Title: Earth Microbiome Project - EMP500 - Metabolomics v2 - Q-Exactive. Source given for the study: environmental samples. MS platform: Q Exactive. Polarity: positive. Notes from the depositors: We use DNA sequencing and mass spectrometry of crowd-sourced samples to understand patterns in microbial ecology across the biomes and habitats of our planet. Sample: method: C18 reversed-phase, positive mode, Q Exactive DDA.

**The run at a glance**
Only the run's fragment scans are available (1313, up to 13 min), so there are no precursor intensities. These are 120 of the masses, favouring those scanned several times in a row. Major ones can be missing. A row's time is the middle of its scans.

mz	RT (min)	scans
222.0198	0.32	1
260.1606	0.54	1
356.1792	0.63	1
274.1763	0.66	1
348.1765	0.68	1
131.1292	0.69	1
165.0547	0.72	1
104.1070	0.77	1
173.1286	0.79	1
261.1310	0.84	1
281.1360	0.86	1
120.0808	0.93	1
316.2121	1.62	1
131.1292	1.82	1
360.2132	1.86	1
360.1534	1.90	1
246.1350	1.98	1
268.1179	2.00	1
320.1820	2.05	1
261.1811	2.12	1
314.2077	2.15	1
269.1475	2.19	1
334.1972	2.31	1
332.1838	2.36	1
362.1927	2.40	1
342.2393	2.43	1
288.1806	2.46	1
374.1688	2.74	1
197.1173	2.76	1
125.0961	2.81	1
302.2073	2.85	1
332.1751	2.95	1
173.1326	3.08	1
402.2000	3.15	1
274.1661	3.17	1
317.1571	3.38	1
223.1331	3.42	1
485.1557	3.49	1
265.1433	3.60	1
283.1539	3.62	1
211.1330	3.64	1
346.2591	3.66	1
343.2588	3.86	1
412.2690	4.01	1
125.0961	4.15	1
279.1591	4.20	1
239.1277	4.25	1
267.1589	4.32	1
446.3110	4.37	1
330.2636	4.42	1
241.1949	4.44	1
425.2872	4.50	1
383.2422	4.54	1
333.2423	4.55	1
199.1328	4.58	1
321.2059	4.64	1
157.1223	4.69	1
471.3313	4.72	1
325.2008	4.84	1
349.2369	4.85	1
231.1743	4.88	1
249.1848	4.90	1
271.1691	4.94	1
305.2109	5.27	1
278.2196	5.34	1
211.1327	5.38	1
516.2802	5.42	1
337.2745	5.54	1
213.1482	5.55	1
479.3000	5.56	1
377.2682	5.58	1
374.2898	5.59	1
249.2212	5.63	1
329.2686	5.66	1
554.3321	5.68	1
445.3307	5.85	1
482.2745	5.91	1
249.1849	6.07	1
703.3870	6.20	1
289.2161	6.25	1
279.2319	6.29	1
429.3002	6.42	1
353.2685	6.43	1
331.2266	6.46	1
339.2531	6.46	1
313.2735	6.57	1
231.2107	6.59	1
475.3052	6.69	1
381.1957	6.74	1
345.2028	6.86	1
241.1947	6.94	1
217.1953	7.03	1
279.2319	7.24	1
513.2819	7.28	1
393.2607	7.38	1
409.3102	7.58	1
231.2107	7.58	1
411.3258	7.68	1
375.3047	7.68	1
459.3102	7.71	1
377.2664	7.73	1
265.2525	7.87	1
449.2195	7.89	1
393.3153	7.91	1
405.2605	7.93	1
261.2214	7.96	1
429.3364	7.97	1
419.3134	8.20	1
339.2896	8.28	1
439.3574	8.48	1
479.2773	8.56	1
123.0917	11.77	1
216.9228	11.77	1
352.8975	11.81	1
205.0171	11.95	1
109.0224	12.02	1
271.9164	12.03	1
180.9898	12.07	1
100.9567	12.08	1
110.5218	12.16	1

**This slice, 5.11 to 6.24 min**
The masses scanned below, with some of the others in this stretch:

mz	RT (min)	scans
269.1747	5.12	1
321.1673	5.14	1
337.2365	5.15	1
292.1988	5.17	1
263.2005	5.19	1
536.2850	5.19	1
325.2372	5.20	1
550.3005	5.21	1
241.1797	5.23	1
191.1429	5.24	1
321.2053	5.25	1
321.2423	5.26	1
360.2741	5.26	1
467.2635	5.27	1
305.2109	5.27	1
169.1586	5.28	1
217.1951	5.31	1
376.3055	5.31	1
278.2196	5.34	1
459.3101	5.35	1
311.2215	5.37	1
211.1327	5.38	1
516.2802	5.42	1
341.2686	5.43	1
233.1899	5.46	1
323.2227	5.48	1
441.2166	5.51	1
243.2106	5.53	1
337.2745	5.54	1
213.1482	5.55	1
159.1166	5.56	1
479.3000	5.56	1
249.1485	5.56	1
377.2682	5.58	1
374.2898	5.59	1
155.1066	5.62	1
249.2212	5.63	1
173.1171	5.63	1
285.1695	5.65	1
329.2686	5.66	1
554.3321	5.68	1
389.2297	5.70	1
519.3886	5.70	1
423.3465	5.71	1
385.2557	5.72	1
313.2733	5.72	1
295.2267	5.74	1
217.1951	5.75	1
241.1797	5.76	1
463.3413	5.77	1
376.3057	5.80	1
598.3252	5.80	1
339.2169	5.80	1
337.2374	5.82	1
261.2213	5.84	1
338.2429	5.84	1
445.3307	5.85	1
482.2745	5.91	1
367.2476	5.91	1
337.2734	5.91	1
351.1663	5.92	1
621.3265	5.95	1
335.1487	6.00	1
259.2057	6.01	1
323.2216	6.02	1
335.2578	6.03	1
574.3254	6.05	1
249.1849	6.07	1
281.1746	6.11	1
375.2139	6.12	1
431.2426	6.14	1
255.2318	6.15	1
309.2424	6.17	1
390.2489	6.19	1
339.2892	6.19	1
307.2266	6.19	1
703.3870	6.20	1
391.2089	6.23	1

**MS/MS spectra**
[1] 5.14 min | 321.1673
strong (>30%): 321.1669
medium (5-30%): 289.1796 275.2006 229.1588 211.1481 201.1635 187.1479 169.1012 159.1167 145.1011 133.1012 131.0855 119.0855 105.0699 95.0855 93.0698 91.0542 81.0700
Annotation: Likely formula C16H26O5 ([M+Na]+, ion C16H26NaO5+). Confidence 0.74.
Peak assignments:
- 81.0700 C6H9+
- 91.0542 C7H7+
- 93.0698 C7H9+
- 95.0855 C7H11+
- 105.0699 C8H9+
- 119.0855 C9H11+
- 131.0855 C10H11+
- 145.1011 C11H13+
- 159.1167 C12H15+
- 169.1012 C13H13+
- 187.1479 C14H19+
- 201.1635 C15H21+
- 229.1588 C16H21O+
- 321.1669 C16H26NaO5+ precursor

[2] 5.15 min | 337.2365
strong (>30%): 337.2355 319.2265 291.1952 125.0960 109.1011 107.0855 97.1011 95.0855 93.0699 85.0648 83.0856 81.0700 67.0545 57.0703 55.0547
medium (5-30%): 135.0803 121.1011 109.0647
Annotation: Likely formula C20H32O4 ([M+H]+, ion C20H33O4+). Confidence 0.73.
Peak assignments:
- 55.0547 C4H7+
- 57.0703 C4H9+
- 67.0545 C5H7+
- 81.0700 C6H9+
- 83.0856 C6H11+
- 85.0648 C5H9O+
- 93.0699 C7H9+
- 95.0855 C7H11+
- 97.1011 C7H13+
- 107.0855 C8H11+
- 109.0647 C7H9O+
- 109.1011 C8H13+
- 125.0960 C8H13O+
- 135.0803 C9H11O+
- 291.1952 C18H27O3+ loss of C2H6O
- 319.2265 C20H31O3+ loss of H2O
- 337.2355 C20H33O4+ precursor

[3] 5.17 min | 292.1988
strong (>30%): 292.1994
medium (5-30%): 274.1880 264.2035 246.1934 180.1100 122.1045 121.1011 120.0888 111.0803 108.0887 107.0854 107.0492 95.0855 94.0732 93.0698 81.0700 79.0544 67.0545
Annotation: Composition C18H27O3+; not identified further. What was isolated is the M+1 isotope of that ion.

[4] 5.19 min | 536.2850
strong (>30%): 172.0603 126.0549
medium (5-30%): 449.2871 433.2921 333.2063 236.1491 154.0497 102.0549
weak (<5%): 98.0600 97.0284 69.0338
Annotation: Low-mass fragments fit 172.0603 C7H10NO4+, 154.0497 C7H8NO3+, 126.0549 C6H8NO2+, 102.0549 C4H8NO2+.

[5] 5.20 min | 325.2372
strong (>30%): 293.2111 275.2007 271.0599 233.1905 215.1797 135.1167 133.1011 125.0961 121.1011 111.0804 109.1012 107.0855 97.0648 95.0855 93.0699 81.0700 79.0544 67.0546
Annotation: Composition C19H33O4+; not identified further. Confidence 1.00.
Peak assignments:
- 67.0546 C5H7+
- 79.0544 C6H7+
- 81.0700 C6H9+
- 93.0699 C7H9+
- 95.0855 C7H11+
- 97.0648 C6H9O+
- 107.0855 C8H11+
- 109.1012 C8H13+
- 111.0804 C7H11O+
- 125.0961 C8H13O+
- 215.1797 C16H23+
- 233.1905 C16H25O+ loss of C3H8O3
- 275.2007 C18H27O2+
- 293.2111 C18H29O3+ loss of CH4O

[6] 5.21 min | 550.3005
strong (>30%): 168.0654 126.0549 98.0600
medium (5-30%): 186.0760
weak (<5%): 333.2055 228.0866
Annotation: Tentative formulas, best first: C29H44NO9+, score 0.83. If C29H44NO9+: peaks explained: 186.0760 C8H12NO4+, 168.0654 C8H10NO3+.

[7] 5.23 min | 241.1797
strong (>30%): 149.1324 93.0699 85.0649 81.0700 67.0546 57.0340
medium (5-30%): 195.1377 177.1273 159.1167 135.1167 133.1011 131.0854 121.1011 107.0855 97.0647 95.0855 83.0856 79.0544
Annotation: A weak lead: FA 12:2;O ethyl ester, C14H24O3, [M+H]+. Confidence 0.68.
Peak assignments:
- 57.0340 C3H5O+
- 67.0546 C5H7+
- 79.0544 C6H7+
- 81.0700 C6H9+
- 83.0856 C6H11+
- 85.0649 C5H9O+
- 93.0699 C7H9+
- 95.0855 C7H11+
- 97.0647 C6H9O+
- 107.0855 C8H11+
- 131.0854 C10H11+
- 149.1324 C11H17+ loss of C3H8O3
- 159.1167 C12H15+
- 177.1273 C12H17O+
- 195.1377 C12H19O2+ loss of C2H6O

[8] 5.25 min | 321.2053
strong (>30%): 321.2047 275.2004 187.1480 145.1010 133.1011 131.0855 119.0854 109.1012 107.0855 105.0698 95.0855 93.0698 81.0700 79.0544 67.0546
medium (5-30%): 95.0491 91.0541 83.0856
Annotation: Likely formula C19H28O4 ([M+H]+, ion C19H29O4+). A better scan would help confirm this. Confidence 0.87.
Peak assignments:
- 67.0546 C5H7+
- 79.0544 C6H7+
- 81.0700 C6H9+
- 83.0856 C6H11+
- 91.0541 C7H7+
- 93.0698 C7H9+
- 95.0491 C6H7O+
- 95.0855 C7H11+
- 105.0698 C8H9+
- 107.0855 C8H11+
- 109.1012 C8H13+
- 119.0854 C9H11+
- 131.0855 C10H11+
- 145.1010 C11H13+
- 187.1480 C14H19+
- 275.2004 C18H27O2+ loss of CH2O2
- 321.2047 C19H29O4+ precursor

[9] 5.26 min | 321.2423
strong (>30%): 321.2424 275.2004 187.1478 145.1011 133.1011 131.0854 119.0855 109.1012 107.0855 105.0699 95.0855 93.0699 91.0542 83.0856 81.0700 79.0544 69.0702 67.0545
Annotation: A weak lead: FA 18:4;O ethyl ester, C20H32O3, [M+H]+. Confidence 0.58.
Peak assignments:
- 67.0545 C5H7+
- 69.0702 C5H9+
- 79.0544 C6H7+
- 81.0700 C6H9+
- 83.0856 C6H11+
- 91.0542 C7H7+
- 93.0699 C7H9+
- 95.0855 C7H11+
- 105.0699 C8H9+
- 107.0855 C8H11+
- 109.1012 C8H13+
- 119.0855 C9H11+
- 131.0854 C10H11+
- 145.1011 C11H13+
- 187.1478 C14H19+
- 275.2004 C18H27O2+ loss of C2H6O
- 321.2424 C20H33O3+ precursor

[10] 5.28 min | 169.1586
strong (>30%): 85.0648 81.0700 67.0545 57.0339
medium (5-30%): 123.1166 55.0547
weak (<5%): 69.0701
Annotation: Composition C11H21O+; not identified further. Confidence 0.99.
Peak assignments:
- 55.0547 C4H7+
- 57.0339 C3H5O+
- 67.0545 C5H7+
- 69.0701 C5H9+
- 81.0700 C6H9+ loss of C5H12O
- 85.0648 C5H9O+ loss of C6H12
- 123.1166 C9H15+ loss of C2H6O

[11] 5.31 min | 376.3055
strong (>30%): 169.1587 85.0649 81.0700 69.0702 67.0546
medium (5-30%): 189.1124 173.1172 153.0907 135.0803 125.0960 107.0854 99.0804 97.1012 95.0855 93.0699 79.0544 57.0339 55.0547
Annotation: Likely formula C20H38O5 ([M+NH4]+, ion C20H42NO5+). Confidence 0.92.
Peak assignments:
- 55.0547 C4H7+
- 57.0339 C3H5O+
- 67.0546 C5H7+
- 69.0702 C5H9+
- 79.0544 C6H7+
- 81.0700 C6H9+
- 85.0649 C5H9O+
- 93.0699 C7H9+
- 95.0855 C7H11+
- 97.1012 C7H13+
- 99.0804 C6H11O+
- 107.0854 C8H11+
- 125.0960 C8H13O+
- 135.0803 C9H11O+
- 153.0907 C9H13O2+
- 169.1587 C11H21O+
- 173.1172 C9H17O3+
- 189.1124 C9H17O4+

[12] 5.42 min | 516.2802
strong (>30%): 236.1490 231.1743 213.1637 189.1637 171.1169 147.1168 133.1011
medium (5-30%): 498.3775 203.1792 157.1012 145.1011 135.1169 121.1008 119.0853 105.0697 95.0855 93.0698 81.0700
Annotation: Composition C25H42NO10+; not identified further. Confidence 0.99.
Peak assignments:
- 81.0700 C6H9+
- 93.0698 C7H9+
- 95.0855 C7H11+
- 105.0697 C8H9+
- 119.0853 C9H11+
- 145.1011 C11H13+
- 157.1012 C12H13+
- 171.1169 C13H15+
- 189.1637 C14H21+
- 203.1792 C15H23+
- 213.1637 C16H21+
- 231.1743 C16H23O+
- 236.1490 C10H22NO5+

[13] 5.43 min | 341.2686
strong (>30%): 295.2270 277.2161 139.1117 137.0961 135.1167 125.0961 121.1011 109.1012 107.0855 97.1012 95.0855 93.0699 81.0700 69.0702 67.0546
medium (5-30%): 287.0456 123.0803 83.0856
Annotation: A weak lead: FA 18:2;O2 ethyl ester, C20H36O4, [M+H]+. Confidence 0.50.
Peak assignments:
- 67.0546 C5H7+
- 69.0702 C5H9+
- 81.0700 C6H9+
- 83.0856 C6H11+
- 93.0699 C7H9+
- 95.0855 C7H11+
- 97.1012 C7H13+
- 107.0855 C8H11+
- 109.1012 C8H13+
- 123.0803 C8H11O+
- 125.0961 C8H13O+
- 137.0961 C9H13O+
- 139.1117 C9H15O+
- 277.2161 C18H29O2+
- 295.2270 C18H31O3+ loss of C2H6O

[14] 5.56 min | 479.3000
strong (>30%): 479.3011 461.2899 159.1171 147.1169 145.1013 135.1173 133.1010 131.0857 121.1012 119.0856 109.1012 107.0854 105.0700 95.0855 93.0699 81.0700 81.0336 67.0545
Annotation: Composition C27H43O7+; not identified further. Confidence 0.93.
Peak assignments:
- 67.0545 C5H7+
- 81.0336 C5H5O+
- 81.0700 C6H9+
- 93.0699 C7H9+
- 95.0855 C7H11+
- 105.0700 C8H9+
- 107.0854 C8H11+
- 109.1012 C8H13+
- 119.0856 C9H11+
- 131.0857 C10H11+
- 145.1013 C11H13+
- 159.1171 C12H15+
- 461.2899 C27H41O6+ loss of H2O
- 479.3011 C27H43O7+ precursor

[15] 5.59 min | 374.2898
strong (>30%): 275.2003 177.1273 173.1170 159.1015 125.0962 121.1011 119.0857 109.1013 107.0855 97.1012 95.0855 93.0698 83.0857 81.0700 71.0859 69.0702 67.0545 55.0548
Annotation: Likely formula C20H36O5 ([M+NH4]+, ion C20H40NO5+). Confidence 0.98. Class: Fatty Acyls.
Peak assignments:
- 55.0548 C4H7+
- 67.0545 C5H7+
- 69.0702 C5H9+
- 71.0859 C5H11+
- 81.0700 C6H9+
- 83.0857 C6H11+
- 93.0698 C7H9+
- 95.0855 C7H11+
- 97.1012 C7H13+
- 107.0855 C8H11+
- 109.1013 C8H13+
- 119.0857 C9H11+
- 125.0962 C8H13O+
- 159.1015 C8H15O3+
- 173.1170 C9H17O3+
- 177.1273 C12H17O+
- 275.2003 C18H27O2+

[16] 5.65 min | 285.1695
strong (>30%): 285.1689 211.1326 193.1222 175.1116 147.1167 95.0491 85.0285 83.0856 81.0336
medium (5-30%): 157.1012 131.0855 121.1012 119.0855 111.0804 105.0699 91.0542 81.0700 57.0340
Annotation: Likely formula C15H24O5 ([M+H]+, ion C15H25O5+). Confidence 0.73. Class: Fatty Acyls.
Peak assignments:
- 57.0340 C3H5O+
- 81.0336 C5H5O+
- 81.0700 C6H9+
- 83.0856 C6H11+
- 85.0285 C4H5O2+
- 91.0542 C7H7+
- 95.0491 C6H7O+
- 105.0699 C8H9+
- 111.0804 C7H11O+
- 119.0855 C9H11+
- 131.0855 C10H11+
- 157.1012 C12H13+
- 175.1116 C12H15O+
- 193.1222 C12H17O2+ loss of C3H8O3
- 211.1326 C12H19O3+ loss of C3H6O2
- 285.1689 C15H25O5+ precursor
Structure candidates for C15H24O5 [M+H]+, most likely first:
- O=C(CCCCCCCc1ccco1)OCC(O)CO (in silico) (0.11)
- CCC=CCC1C(=O)CCC1CC(=O)OCC(O)CO (0.10)
- something else (0.79)

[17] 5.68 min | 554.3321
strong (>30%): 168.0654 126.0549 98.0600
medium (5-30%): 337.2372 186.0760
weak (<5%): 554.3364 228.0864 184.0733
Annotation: Tentative composition C29H48NO9+. Confidence 0.53.
Peak assignments:
- 98.0600 C5H8NO+
- 126.0549 C6H8NO2+
- 168.0654 C8H10NO3+
- 186.0760 C8H12NO4+
- 337.2372 C20H33O4+
- 554.3364 C29H48NO9+ precursor

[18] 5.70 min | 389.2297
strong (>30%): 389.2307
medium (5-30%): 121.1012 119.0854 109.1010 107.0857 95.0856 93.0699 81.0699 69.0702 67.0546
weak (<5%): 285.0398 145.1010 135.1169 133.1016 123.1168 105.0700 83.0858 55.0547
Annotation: Likely formula C21H34O5 ([M+Na]+, ion C21H34NaO5+). Confidence 0.89.
Peak assignments:
- 55.0547 C4H7+
- 67.0546 C5H7+
- 69.0702 C5H9+
- 81.0699 C6H9+
- 83.0858 C6H11+
- 93.0699 C7H9+
- 95.0856 C7H11+
- 105.0700 C8H9+
- 107.0857 C8H11+
- 109.1010 C8H13+
- 119.0854 C9H11+
- 123.1168 C9H15+
- 145.1010 C11H13+
- 389.2307 C21H34NaO5+ precursor

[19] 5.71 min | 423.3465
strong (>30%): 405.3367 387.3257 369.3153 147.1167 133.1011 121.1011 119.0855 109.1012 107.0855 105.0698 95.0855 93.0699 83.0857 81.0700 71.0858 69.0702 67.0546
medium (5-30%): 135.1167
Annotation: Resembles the [M+H]+ spectrum of FA 20:3;O2 (m/z 339.2530); the precursor differs by +C6H12. That gives C26H46O4 ([M+H]+). The scaffold is a hypothesis.
Peak assignments:
- 67.0546 C5H7+
- 69.0702 C5H9+
- 71.0858 C5H11+
- 81.0700 C6H9+
- 83.0857 C6H11+
- 93.0699 C7H9+
- 95.0855 C7H11+
- 105.0698 C8H9+
- 107.0855 C8H11+
- 109.1012 C8H13+
- 119.0855 C9H11+
- 387.3257 C26H43O2+ loss of 2 H2O

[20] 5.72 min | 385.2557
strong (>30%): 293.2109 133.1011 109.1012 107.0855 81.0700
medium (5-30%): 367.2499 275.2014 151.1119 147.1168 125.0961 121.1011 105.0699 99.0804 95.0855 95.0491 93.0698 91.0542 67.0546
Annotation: Low-mass fragments fit 151.1119 C10H15O+, 125.0961 C8H13O+, 109.1012 C8H13+, 107.0855 C8H11+, 105.0699 C8H9+, 99.0804 C6H11O+, 95.0855 C7H11+, 95.0491 C6H7O+, 93.0698 C7H9+, 91.0542 C7H7+, 81.0700 C6H9+, 67.0546 C5H7+. Commonly read as 91.0542 (benzyl or tropylium), though other structures fit.

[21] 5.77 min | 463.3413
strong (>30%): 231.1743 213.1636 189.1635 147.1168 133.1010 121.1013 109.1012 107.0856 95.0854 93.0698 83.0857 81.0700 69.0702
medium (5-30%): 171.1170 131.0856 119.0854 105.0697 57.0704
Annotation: Composition C28H47O5+; not identified further. Confidence 1.00. Class: Steroids and steroid derivatives.
Peak assignments:
- 57.0704 C4H9+
- 69.0702 C5H9+
- 81.0700 C6H9+
- 83.0857 C6H11+
- 93.0698 C7H9+
- 95.0854 C7H11+
- 105.0697 C8H9+
- 107.0856 C8H11+
- 109.1012 C8H13+
- 119.0854 C9H11+
- 131.0856 C10H11+
- 171.1170 C13H15+
- 189.1635 C14H21+
- 213.1636 C16H21+
- 231.1743 C16H23O+

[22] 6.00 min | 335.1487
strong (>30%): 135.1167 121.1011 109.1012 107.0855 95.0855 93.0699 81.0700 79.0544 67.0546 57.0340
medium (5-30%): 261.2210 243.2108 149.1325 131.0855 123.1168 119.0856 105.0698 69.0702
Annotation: Tentative composition C18H23O6+. The call may need more than this one scan. Confidence 0.65.
Peak assignments:
- 57.0340 C3H5O+
- 67.0546 C5H7+
- 69.0702 C5H9+
- 79.0544 C6H7+
- 81.0700 C6H9+
- 93.0699 C7H9+
- 95.0855 C7H11+
- 105.0698 C8H9+
- 107.0855 C8H11+
- 109.1012 C8H13+
- 119.0856 C9H11+
- 123.1168 C9H15+
- 131.0855 C10H11+
- 149.1325 C11H17+

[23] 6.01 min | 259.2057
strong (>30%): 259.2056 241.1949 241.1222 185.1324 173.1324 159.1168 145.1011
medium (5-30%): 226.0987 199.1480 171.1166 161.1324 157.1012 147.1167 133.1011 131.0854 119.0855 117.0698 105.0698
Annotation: Composition C18H27O+; not identified further. Confidence 1.00. Class: Fatty Acyls.
Peak assignments:
- 105.0698 C8H9+
- 117.0698 C9H9+
- 119.0855 C9H11+
- 131.0854 C10H11+
- 145.1011 C11H13+
- 157.1012 C12H13+
- 159.1168 C12H15+
- 161.1324 C12H17+ loss of C6H10O
- 171.1166 C13H15+ loss of C5H12O
- 173.1324 C13H17+ loss of C5H10O
- 185.1324 C14H17+ loss of C4H10O
- 199.1480 C15H19+ loss of C3H8O
- 241.1949 C18H25+ loss of H2O
- 259.2056 C18H27O+ precursor

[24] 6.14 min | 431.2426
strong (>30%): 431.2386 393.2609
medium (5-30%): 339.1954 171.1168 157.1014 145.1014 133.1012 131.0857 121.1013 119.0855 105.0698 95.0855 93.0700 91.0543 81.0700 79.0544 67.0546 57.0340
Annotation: Low-mass fragments fit 171.1168 C13H15+, 157.1014 C12H13+, 145.1014 C11H13+, 131.0857 C10H11+, 119.0855 C9H11+, 105.0698 C8H9+, 95.0855 C7H11+, 93.0700 C7H9+, 91.0543 C7H7+, 81.0700 C6H9+, 79.0544 C6H7+, 67.0546 C5H7+. Commonly read as 91.0543 (benzyl or tropylium), though other structures fit.

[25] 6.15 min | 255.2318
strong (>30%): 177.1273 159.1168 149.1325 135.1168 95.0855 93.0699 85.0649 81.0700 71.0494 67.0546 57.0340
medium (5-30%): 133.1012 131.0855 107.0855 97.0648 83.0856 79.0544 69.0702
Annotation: A weak lead: FA 16:1, C16H30O2, [M+H]+. Confidence 0.52.
Peak assignments:
- 57.0340 C3H5O+
- 67.0546 C5H7+
- 69.0702 C5H9+
- 71.0494 C4H7O+
- 79.0544 C6H7+
- 81.0700 C6H9+
- 83.0856 C6H11+
- 85.0649 C5H9O+
- 93.0699 C7H9+
- 95.0855 C7H11+
- 97.0648 C6H9O+
- 107.0855 C8H11+

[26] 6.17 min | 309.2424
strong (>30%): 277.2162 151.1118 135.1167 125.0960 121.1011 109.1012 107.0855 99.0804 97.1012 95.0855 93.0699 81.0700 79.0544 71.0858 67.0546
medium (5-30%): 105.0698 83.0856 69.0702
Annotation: A weak lead: FA 18:3;O methyl ester, C19H32O3, [M+H]+. Confidence 0.63.
Peak assignments:
- 67.0546 C5H7+
- 69.0702 C5H9+
- 71.0858 C5H11+
- 79.0544 C6H7+
- 81.0700 C6H9+
- 83.0856 C6H11+
- 93.0699 C7H9+
- 95.0855 C7H11+
- 97.1012 C7H13+
- 99.0804 C6H11O+
- 105.0698 C8H9+
- 107.0855 C8H11+
- 109.1012 C8H13+
- 125.0960 C8H13O+
- 151.1118 C10H15O+
- 277.2162 C18H29O2+ loss of CH4O

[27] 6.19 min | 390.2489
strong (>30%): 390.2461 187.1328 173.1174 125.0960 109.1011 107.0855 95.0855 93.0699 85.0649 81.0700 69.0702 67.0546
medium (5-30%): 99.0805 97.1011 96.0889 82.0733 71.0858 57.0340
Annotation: Tentative formulas, best first: C19H36NO7+, score 0.66. If C19H36NO7+: peaks explained: 187.1328 C10H19O3+, 173.1174 C9H17O3+, 125.0960 C8H13O+, 109.1011 C8H13+, 107.0855 C8H11+, 99.0805 C6H11O+, 97.1011 C7H13+, 95.0855 C7H11+, 93.0699 C7H9+, 85.0649 C5H9O+, 81.0700 C6H9+, 71.0858 C5H11+, 69.0702 C5H9+, 67.0546 C5H7+, 57.0340 C3H5O+.

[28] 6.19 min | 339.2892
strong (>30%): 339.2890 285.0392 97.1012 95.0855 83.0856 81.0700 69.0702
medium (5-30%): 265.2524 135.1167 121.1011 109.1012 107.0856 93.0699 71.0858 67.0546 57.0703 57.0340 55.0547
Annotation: Composition C21H39O3+; not identified further. Confidence 1.00.
Peak assignments:
- 55.0547 C4H7+
- 57.0340 C3H5O+
- 57.0703 C4H9+
- 67.0546 C5H7+
- 69.0702 C5H9+
- 71.0858 C5H11+
- 81.0700 C6H9+
- 83.0856 C6H11+
- 93.0699 C7H9+
- 95.0855 C7H11+
- 97.1012 C7H13+
- 107.0856 C8H11+
- 109.1012 C8H13+
- 265.2524 C18H33O+ loss of C3H6O2
- 339.2890 C21H39O3+ precursor

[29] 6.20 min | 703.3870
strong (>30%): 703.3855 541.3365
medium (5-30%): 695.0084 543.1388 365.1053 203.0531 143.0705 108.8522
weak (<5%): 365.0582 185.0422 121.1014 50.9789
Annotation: Tentative formulas, best first: C33H60NaO14+, score 0.63. The first would be C33H60O14 as [M+Na]+. If C33H60NaO14+: fragment formulas: 541.3365 C29H49O9+, 365.1053 C12H22NaO11+, 203.0531 C6H12NaO6+, 185.0422 C6H10NaO5+, 143.0705 C7H11O3+.

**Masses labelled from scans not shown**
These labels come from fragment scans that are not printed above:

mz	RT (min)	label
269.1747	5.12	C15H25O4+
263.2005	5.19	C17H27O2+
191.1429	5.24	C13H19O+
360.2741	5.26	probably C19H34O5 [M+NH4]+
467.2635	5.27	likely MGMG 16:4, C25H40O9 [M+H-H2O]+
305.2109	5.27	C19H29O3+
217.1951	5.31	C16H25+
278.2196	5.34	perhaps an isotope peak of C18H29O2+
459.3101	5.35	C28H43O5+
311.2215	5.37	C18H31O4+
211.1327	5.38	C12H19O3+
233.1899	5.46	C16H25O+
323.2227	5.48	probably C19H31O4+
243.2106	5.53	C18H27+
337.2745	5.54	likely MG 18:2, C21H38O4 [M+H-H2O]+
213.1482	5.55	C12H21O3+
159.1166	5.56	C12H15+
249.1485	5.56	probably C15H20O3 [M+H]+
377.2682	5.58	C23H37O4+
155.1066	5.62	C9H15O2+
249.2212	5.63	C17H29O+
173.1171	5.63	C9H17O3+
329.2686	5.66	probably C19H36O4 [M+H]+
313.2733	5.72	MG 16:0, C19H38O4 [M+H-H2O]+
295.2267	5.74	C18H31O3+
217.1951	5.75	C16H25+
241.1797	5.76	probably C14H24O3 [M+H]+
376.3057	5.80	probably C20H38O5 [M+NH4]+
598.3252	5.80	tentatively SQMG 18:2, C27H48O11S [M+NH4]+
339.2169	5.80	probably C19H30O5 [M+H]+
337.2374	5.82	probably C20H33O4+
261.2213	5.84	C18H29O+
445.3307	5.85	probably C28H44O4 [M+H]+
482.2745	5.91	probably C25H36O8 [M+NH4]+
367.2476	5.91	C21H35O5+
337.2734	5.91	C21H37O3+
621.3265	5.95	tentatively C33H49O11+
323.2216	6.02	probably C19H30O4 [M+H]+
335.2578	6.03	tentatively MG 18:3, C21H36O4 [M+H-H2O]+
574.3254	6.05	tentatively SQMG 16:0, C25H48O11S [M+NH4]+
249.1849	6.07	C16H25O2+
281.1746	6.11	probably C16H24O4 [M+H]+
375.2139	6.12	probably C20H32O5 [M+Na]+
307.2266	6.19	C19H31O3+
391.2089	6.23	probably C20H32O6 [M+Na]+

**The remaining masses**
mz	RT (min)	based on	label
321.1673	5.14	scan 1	probably C16H26O5 [M+Na]+
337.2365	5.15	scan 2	probably C20H32O4 [M+H]+
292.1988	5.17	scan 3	perhaps an isotope peak of C18H27O3+
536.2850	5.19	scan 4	unknown
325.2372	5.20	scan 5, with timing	probably [M+H-H2O]+ of the molecule that gives 360.2741 (C19H34O5)
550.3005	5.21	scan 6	unknown
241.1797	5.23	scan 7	tentatively FA 12:2;O ethyl ester, C14H24O3 [M+H]+
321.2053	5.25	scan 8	probably C19H28O4 [M+H]+
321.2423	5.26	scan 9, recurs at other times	tentatively FA 18:4;O ethyl ester, C20H32O3 [M+H]+ (perhaps background, or a peak's tail)
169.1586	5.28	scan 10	C11H21O+
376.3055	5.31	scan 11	probably C20H38O5 [M+NH4]+
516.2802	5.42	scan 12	C25H42NO10+
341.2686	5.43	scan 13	tentatively FA 18:2;O2 ethyl ester, C20H36O4 [M+H]+
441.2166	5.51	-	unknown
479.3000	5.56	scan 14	C27H43O7+
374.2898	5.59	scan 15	probably C20H36O5 [M+NH4]+
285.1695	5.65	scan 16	probably C15H24O5 [M+H]+
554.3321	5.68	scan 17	tentatively C29H48NO9+
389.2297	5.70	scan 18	probably C21H34O5 [M+Na]+
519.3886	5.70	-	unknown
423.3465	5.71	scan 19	probably C26H46O4 [M+H]+
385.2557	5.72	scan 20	unknown
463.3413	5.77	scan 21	C28H47O5+
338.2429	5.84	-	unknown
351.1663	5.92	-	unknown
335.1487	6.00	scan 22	tentatively C18H23O6+
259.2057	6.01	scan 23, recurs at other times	C18H27O+ (perhaps background, or a peak's tail)
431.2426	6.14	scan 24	unknown
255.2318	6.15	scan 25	tentatively FA 16:1, C16H30O2 [M+H]+
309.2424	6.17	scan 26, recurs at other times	tentatively FA 18:3;O methyl ester, C19H32O3 [M+H]+ (perhaps background, or a peak's tail)
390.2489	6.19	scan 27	unknown
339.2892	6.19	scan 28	C21H39O3+
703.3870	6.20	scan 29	unknown

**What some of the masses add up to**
- At 5.26 min, 2 masses probably come from one molecule, C19H34O5: 360.2741 [M+NH4]+ and 325.2372 [M+H-H2O]+.